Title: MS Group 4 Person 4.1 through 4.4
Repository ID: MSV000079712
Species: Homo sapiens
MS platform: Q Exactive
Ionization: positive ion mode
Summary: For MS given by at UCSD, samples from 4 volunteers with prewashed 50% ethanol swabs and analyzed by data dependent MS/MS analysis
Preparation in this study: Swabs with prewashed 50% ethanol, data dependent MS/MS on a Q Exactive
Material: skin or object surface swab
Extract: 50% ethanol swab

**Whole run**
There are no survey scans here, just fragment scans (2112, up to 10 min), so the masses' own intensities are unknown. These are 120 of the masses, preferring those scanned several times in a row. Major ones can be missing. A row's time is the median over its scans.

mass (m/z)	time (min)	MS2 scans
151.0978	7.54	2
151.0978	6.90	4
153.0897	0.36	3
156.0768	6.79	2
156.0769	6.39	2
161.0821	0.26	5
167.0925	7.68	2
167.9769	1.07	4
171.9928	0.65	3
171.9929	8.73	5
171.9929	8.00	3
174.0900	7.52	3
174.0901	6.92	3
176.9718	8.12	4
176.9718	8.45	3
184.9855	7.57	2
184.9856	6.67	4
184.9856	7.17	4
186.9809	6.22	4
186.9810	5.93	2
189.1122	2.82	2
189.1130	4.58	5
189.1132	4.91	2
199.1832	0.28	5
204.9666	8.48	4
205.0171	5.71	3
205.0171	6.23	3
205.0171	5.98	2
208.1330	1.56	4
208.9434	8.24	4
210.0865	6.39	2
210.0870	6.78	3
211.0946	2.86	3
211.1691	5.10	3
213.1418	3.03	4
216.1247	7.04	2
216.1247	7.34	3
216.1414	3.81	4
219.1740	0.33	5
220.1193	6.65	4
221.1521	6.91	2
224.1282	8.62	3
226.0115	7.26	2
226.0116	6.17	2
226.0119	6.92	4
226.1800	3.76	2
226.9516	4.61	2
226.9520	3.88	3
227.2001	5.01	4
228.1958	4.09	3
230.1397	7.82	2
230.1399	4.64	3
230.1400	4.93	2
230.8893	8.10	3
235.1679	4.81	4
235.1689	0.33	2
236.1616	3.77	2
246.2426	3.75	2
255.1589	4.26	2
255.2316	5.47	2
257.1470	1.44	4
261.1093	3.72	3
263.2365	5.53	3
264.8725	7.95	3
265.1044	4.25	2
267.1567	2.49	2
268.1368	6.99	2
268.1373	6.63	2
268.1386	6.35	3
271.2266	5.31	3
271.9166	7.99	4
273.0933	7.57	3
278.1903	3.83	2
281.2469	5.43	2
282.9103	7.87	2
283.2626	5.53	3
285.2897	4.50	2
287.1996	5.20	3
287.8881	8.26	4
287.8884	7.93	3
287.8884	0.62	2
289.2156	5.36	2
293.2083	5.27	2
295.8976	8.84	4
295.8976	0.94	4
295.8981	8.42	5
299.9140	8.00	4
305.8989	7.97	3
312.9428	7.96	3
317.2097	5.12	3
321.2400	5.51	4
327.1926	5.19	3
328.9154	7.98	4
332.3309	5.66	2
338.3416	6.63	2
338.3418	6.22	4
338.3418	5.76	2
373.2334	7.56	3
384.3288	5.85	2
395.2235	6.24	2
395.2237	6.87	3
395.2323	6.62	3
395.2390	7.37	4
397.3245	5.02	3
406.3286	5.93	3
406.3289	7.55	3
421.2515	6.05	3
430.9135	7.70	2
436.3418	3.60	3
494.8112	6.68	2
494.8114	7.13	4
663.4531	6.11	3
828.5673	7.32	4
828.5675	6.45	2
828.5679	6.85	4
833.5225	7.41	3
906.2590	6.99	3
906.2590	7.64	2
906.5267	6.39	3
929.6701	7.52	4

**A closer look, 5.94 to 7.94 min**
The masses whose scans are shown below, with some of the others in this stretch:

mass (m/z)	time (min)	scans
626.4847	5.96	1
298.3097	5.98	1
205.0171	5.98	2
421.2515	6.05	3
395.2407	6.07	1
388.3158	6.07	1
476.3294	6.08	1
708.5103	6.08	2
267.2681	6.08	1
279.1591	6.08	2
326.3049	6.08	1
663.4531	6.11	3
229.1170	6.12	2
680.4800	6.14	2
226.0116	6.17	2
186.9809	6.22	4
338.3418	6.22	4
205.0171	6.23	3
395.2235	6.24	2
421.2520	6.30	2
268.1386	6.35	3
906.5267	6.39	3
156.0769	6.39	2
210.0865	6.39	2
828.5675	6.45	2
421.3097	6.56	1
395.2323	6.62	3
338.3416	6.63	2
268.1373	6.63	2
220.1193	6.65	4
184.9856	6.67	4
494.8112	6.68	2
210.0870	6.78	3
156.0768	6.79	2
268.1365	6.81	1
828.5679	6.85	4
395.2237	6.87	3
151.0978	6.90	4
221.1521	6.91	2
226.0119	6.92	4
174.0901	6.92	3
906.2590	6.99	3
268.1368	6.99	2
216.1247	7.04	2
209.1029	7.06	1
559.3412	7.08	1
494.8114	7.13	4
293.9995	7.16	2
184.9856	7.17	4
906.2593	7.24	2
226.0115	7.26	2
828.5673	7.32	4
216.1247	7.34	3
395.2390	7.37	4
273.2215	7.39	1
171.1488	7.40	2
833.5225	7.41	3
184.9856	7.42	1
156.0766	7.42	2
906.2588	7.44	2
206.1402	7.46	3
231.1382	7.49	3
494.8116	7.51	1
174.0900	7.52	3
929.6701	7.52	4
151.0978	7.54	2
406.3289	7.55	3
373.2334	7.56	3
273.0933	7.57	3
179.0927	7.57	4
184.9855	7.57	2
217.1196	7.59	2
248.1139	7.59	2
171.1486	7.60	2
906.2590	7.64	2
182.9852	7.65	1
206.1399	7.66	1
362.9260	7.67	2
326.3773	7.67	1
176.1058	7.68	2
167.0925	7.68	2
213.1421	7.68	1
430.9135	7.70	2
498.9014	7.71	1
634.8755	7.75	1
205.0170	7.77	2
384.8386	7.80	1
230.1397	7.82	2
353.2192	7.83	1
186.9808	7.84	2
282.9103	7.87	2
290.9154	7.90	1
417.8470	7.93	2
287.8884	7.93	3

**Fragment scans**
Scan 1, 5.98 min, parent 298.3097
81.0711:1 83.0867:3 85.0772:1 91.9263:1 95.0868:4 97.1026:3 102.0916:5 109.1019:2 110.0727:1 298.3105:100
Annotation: Tentative composition C19H40NO+.

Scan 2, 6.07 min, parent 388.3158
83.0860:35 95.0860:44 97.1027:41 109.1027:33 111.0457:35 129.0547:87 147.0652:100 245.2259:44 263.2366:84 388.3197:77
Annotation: Low-mass fragments fit 95.0860 C7H11+, 83.0860 C6H11+.

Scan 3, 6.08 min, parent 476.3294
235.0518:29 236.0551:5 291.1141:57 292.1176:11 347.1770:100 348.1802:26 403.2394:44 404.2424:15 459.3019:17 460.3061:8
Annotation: Tentatively bis(2,4-ditert-butylphenyl) hydrogen phosphite, CC(C)(C)c1ccc(OP(O)Oc2ccc(C(C)(C)C)cc2C(C)(C)C)c(C(C)(C)C)c1 (C28H43O3P, [M+NH4]+). Class: Benzene and substituted derivatives.
Chance of each structure for C28H43O3P [M+NH4]+: bis(2,4-ditert-butylphenyl) hydrogen phosphite, CC(C)(C)c1ccc(OP(O)Oc2ccc(C(C)(C)C)cc2C(C)(C)C)c(C(C)(C)C)c1 (0.59); none of these (0.41)
Fragment ions: 459.3019 = C28H44O3P+; 403.2394 = C24H36O3P+; 347.1770 = C20H28O3P+; 291.1141 = C16H20O3P+; 235.0518 = C12H12O3P+

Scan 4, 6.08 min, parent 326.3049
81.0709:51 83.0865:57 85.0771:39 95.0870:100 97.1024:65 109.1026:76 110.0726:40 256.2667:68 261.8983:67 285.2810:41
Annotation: Not annotated.

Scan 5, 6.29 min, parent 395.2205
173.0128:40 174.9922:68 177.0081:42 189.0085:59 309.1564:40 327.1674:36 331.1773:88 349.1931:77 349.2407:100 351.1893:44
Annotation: No annotation.

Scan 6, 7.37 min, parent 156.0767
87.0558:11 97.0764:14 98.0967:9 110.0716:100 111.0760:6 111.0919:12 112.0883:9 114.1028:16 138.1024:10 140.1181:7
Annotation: Tentatively histidine, NC(Cc1c[nH]cn1)C(=O)O (C6H9N3O2, [M+H]+).
Chance of each structure for C6H9N3O2 [M+H]+: histidine, NC(Cc1c[nH]cn1)C(=O)O (0.54); none of these (0.46)
Fragment ions: 110.0716 = C5H8N3+; 97.0764 = C5H9N2+; 87.0558 = C3H7N2O+

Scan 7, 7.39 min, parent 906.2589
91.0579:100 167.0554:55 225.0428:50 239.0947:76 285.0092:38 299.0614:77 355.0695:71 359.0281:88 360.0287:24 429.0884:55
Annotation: Reads as siloxane background ion.

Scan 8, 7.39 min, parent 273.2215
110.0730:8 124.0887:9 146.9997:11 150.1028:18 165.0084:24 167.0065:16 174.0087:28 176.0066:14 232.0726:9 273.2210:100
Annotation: Unknown.

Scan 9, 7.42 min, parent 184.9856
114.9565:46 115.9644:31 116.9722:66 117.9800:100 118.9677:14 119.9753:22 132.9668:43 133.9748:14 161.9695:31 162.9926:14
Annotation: Reads as inorganic or metal-containing ion.

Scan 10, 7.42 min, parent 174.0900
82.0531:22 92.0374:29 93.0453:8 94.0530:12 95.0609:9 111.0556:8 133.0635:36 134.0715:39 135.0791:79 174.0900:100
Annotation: Low-mass fragments fit 134.0715 C7H8N3+, 95.0609 C5H7N2+.

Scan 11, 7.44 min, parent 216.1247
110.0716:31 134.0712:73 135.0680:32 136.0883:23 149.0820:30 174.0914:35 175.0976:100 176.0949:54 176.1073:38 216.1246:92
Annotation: Tentative composition C11H14N5+. This spectrum alone may not be enough to confirm it.
Fragment ions: 216.1246 = precursor; 175.0976 = C9H11N4+; 174.0914 = C9H10N4+•; 149.0820 = C7H9N4+; 134.0712 = C7H8N3+; 110.0716 = C5H8N3+

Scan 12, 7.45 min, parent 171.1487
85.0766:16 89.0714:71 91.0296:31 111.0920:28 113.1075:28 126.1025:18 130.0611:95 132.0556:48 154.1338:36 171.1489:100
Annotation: Low-mass fragments fit 126.1025 C6H12N3+, 113.1075 C6H13N2+, 111.0920 C6H11N2+, 89.0714 C3H9N2O+, 85.0766 C4H9N2+.

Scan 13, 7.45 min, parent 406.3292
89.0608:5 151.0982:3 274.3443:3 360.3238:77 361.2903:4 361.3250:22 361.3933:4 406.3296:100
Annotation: Tentative composition C23H45NNaO3+. A better scan would help confirm this.
Chance of each structure for C23H45NO3 [M+Na]+: 11-(dodecanoylamino)undecanoic acid, CCCCCCCCCCCC(=O)NCCCCCCCCCCC(=O)O (0.07); Serinolamide A, CCCCCCCCCCCCCC=CCCC(=O)N(C)C(CO)COC (0.04); none of these (0.89)
Fragment ions: 406.3296 = precursor; 360.3238 = C22H43NNaO+

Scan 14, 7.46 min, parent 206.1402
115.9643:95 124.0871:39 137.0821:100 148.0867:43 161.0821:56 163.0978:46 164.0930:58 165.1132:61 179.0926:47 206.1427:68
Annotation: Mass differences fit C3H6 to 164.0930, C2H7N to 161.0821. Low-mass fragments fit 148.0867 C8H10N3+, 124.0871 C6H10N3+.

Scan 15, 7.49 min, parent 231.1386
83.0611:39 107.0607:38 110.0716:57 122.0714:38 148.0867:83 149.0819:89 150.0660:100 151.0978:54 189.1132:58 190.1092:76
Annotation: Low-mass fragments fit 110.0716 C5H8N3+, 83.0611 C4H7N2+. Often a marker: 110.0716 (histidine immonium); isomers are possible.

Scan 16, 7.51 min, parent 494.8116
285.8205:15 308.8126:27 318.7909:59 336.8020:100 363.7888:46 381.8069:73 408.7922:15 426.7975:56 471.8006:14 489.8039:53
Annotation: Reads as inorganic or metal-containing ion.

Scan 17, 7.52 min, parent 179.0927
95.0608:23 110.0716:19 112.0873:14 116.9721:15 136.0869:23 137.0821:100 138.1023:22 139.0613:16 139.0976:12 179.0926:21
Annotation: Likely formula C8H10N4O ([M+H]+, ion C8H11N4O+).
Fragment ions: 179.0926 = precursor; 139.0613 = C5H7N4O+; 137.0821 = C6H9N4+; 136.0869 = C7H10N3+; 112.0873 = C5H10N3+; 110.0716 = C5H8N3+; 95.0608 = C5H7N2+

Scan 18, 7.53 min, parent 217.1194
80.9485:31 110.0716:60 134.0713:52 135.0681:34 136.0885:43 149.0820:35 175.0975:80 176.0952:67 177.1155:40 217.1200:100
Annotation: Tentative composition C10H13N6+. This spectrum alone may not be enough to confirm it.

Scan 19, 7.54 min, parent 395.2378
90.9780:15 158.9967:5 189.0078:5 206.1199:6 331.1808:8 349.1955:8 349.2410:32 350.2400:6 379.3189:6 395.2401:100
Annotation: Unknown.

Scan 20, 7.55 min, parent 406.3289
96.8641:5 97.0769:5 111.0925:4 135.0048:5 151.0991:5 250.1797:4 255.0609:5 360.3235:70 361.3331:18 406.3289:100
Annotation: Tentative composition C23H45NNaO3+. A better scan would help confirm this.
Chance of each structure for C23H45NO3 [M+Na]+: 11-(dodecanoylamino)undecanoic acid, CCCCCCCCCCCC(=O)NCCCCCCCCCCC(=O)O (0.07); Serinolamide A, CCCCCCCCCCCCCC=CCCC(=O)N(C)C(CO)COC (0.04); none of these (0.89)
Fragment ions: 406.3289 = precursor; 360.3235 = C22H43NNaO+

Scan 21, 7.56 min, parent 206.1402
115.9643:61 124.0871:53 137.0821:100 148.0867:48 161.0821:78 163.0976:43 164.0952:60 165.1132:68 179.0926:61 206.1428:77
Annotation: Formula candidates: C10H16N5+ 0.84. Assuming C10H16N5+: peaks explained: 165.1132 C8H13N4+, 163.0976 C8H11N4+, 161.0821 C8H9N4+, 148.0867 C8H10N3+, 137.0821 C6H9N4+, 124.0871 C6H10N3+. Mass differences fit C2H7N to 161.0821.

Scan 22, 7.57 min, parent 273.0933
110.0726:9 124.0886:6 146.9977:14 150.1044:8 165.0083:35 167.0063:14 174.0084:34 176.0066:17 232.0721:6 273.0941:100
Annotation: Unassigned.

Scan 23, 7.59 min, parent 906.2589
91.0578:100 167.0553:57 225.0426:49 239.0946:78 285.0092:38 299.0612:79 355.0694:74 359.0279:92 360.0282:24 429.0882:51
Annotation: Reads as siloxane background ion.

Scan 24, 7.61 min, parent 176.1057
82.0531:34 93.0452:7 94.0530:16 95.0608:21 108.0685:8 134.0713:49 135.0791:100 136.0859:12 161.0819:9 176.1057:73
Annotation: Low-mass fragments fit 134.0713 C7H8N3+.

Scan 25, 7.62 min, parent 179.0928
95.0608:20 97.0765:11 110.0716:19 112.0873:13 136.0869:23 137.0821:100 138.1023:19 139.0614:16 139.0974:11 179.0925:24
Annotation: Likely formula C8H10N4O ([M+H]+, ion C8H11N4O+).
Fragment ions: 179.0925 = precursor; 139.0614 = C5H7N4O+; 137.0821 = C6H9N4+; 136.0869 = C7H10N3+; 112.0873 = C5H10N3+; 110.0716 = C5H8N3+; 97.0765 = C5H9N2+; 95.0608 = C5H7N2+

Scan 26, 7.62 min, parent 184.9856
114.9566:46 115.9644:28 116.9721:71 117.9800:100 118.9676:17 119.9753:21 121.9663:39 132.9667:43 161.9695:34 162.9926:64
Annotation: Reads as inorganic or metal-containing ion.

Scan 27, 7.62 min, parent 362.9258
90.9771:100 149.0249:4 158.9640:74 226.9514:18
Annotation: Reads as salt cluster ion.

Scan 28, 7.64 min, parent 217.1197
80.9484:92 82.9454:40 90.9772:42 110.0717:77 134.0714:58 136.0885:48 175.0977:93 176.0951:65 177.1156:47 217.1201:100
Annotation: Tentative composition C10H13N6+. This spectrum alone may not be enough to confirm it.

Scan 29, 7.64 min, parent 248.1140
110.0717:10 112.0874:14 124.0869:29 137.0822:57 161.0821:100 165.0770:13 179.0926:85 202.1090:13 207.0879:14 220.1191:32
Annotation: Formula candidates: C11H14N5O2+ 0.90. The first would be C11H13N5O2 as [M+H]+. Assuming C11H14N5O2+: assigned ions: 220.1191 C10H14N5O+, 207.0879 C9H11N4O2+, 202.1090 C10H12N5+, 179.0926 C8H11N4O+, 165.0770 C7H9N4O+, 161.0821 C8H9N4+, 137.0822 C6H9N4+, 124.0869 C6H10N3+, 112.0874 C5H10N3+, 110.0717 C5H8N3+. Mass differences fit CO to 220.1191, CH2O2 to 202.1090.

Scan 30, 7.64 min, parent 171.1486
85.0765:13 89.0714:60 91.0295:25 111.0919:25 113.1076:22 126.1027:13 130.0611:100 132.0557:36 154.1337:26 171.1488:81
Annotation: Low-mass fragments fit 126.1027 C6H12N3+, 113.1076 C6H13N2+, 111.0919 C6H11N2+, 89.0714 C3H9N2O+, 85.0765 C4H9N2+.

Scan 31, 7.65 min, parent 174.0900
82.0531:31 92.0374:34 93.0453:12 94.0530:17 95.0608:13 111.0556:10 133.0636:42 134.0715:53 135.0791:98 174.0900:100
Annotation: Low-mass fragments fit 134.0715 C7H8N3+.

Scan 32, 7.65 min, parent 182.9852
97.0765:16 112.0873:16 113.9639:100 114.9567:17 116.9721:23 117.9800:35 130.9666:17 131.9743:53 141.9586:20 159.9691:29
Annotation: Reads as inorganic or metal-containing ion.

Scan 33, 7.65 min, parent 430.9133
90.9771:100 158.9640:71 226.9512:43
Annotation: Reads as salt cluster ion.

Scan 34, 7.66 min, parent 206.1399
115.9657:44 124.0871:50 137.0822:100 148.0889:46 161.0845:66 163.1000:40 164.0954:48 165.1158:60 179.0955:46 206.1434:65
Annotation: Low-mass fragments fit 124.0871 C6H10N3+.

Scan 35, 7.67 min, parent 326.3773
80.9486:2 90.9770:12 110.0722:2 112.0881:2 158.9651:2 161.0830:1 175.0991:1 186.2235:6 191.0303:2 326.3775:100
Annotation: Tentative composition C22H48N+.

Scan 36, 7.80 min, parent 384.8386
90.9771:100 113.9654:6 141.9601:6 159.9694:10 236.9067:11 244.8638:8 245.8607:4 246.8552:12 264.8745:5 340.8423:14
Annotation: Reads as inorganic or metal-containing ion.

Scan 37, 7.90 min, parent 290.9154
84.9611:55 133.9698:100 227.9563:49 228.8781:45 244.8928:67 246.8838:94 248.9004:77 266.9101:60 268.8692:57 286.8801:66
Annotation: Reads as inorganic or metal-containing ion.

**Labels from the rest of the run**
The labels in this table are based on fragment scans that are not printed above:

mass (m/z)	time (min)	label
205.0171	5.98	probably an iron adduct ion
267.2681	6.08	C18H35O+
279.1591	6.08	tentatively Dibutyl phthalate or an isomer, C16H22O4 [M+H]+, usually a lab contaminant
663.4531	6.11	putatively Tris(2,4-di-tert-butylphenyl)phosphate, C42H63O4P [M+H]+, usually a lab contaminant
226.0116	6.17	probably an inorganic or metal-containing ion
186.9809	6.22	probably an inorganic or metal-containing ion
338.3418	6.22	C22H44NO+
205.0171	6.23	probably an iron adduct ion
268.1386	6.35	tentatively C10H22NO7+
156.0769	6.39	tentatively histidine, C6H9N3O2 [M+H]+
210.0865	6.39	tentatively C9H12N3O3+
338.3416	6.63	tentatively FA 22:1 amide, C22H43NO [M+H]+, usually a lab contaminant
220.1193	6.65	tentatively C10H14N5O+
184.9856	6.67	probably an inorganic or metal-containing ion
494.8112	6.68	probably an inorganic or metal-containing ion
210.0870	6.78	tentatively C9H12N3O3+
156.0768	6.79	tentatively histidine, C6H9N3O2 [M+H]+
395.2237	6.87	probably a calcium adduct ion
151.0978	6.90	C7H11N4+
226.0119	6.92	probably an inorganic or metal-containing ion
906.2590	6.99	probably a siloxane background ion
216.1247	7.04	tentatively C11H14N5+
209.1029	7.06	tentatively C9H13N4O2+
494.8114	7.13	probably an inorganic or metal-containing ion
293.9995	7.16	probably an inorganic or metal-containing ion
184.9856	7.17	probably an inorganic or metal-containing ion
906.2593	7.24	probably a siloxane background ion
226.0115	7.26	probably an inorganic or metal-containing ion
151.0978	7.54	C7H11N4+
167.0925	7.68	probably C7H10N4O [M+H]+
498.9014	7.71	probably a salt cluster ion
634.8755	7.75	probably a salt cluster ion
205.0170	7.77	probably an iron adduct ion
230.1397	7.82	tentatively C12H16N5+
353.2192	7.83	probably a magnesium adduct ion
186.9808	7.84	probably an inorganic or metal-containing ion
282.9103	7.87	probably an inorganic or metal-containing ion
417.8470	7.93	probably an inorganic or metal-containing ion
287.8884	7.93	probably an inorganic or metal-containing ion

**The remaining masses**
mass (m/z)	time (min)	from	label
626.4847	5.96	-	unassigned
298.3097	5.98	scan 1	tentatively C19H40NO+
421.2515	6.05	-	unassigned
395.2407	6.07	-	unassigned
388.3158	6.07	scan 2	unassigned
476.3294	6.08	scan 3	tentatively bis(2,4-ditert-butylphenyl) hydrogen phosphite, C28H43O3P [M+NH4]+, usually a lab contaminant
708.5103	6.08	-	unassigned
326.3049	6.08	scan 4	unassigned
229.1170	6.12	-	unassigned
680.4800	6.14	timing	probably [M+NH4]+ of the molecule that gives 663.4531 (putatively Tris(2,4-di-tert-butylphenyl)phosphate), usually a lab contaminant
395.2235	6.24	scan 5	unassigned
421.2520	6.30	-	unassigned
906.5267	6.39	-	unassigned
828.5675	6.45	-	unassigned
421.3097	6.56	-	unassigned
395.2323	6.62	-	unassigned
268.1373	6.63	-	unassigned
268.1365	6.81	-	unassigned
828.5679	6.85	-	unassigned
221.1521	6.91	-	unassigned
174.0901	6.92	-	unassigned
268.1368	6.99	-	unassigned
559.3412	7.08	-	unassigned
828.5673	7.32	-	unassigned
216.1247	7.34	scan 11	tentatively C11H14N5+
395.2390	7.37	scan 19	unassigned
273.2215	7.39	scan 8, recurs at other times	unassigned (perhaps background, or a peak's tail)
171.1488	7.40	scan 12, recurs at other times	unassigned (perhaps background, or a peak's tail)
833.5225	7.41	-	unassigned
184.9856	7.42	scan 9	probably an inorganic or metal-containing ion
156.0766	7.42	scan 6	tentatively histidine, C6H9N3O2 [M+H]+
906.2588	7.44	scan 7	probably a siloxane background ion
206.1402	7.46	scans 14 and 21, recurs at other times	unassigned (perhaps background, or a peak's tail)
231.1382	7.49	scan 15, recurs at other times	unassigned (perhaps background, or a peak's tail)
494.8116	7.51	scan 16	probably an inorganic or metal-containing ion
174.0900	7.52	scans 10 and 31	unassigned
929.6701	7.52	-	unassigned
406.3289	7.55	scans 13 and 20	tentatively C23H45NNaO3+
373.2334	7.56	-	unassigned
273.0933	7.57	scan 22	unassigned
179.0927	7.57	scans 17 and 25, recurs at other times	probably C8H10N4O [M+H]+ (perhaps background, or a peak's tail)
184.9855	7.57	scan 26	probably an inorganic or metal-containing ion
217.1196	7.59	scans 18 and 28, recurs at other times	tentatively C10H13N6+ (perhaps background, or a peak's tail)
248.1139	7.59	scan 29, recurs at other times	unassigned (perhaps background, or a peak's tail)
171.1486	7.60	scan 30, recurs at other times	unassigned (perhaps background, or a peak's tail)
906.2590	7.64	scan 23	probably a siloxane background ion
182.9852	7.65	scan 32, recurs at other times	probably an inorganic or metal-containing ion (perhaps background, or a peak's tail)
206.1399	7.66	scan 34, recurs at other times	unassigned (perhaps background, or a peak's tail)
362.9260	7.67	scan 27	probably a salt cluster ion
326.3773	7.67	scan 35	tentatively C22H48N+
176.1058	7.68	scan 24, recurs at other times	unassigned (perhaps background, or a peak's tail)
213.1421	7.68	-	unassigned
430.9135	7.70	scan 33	probably a salt cluster ion
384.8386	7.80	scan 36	probably an inorganic or metal-containing ion
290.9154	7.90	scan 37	probably an inorganic or metal-containing ion

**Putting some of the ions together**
- At 6.11 min, 2 masses probably come from one molecule, putatively Tris(2,4-di-tert-butylphenyl)phosphate (C42H63O4P), usually a lab contaminant: 663.4531 [M+H]+ and 680.4800 [M+NH4]+.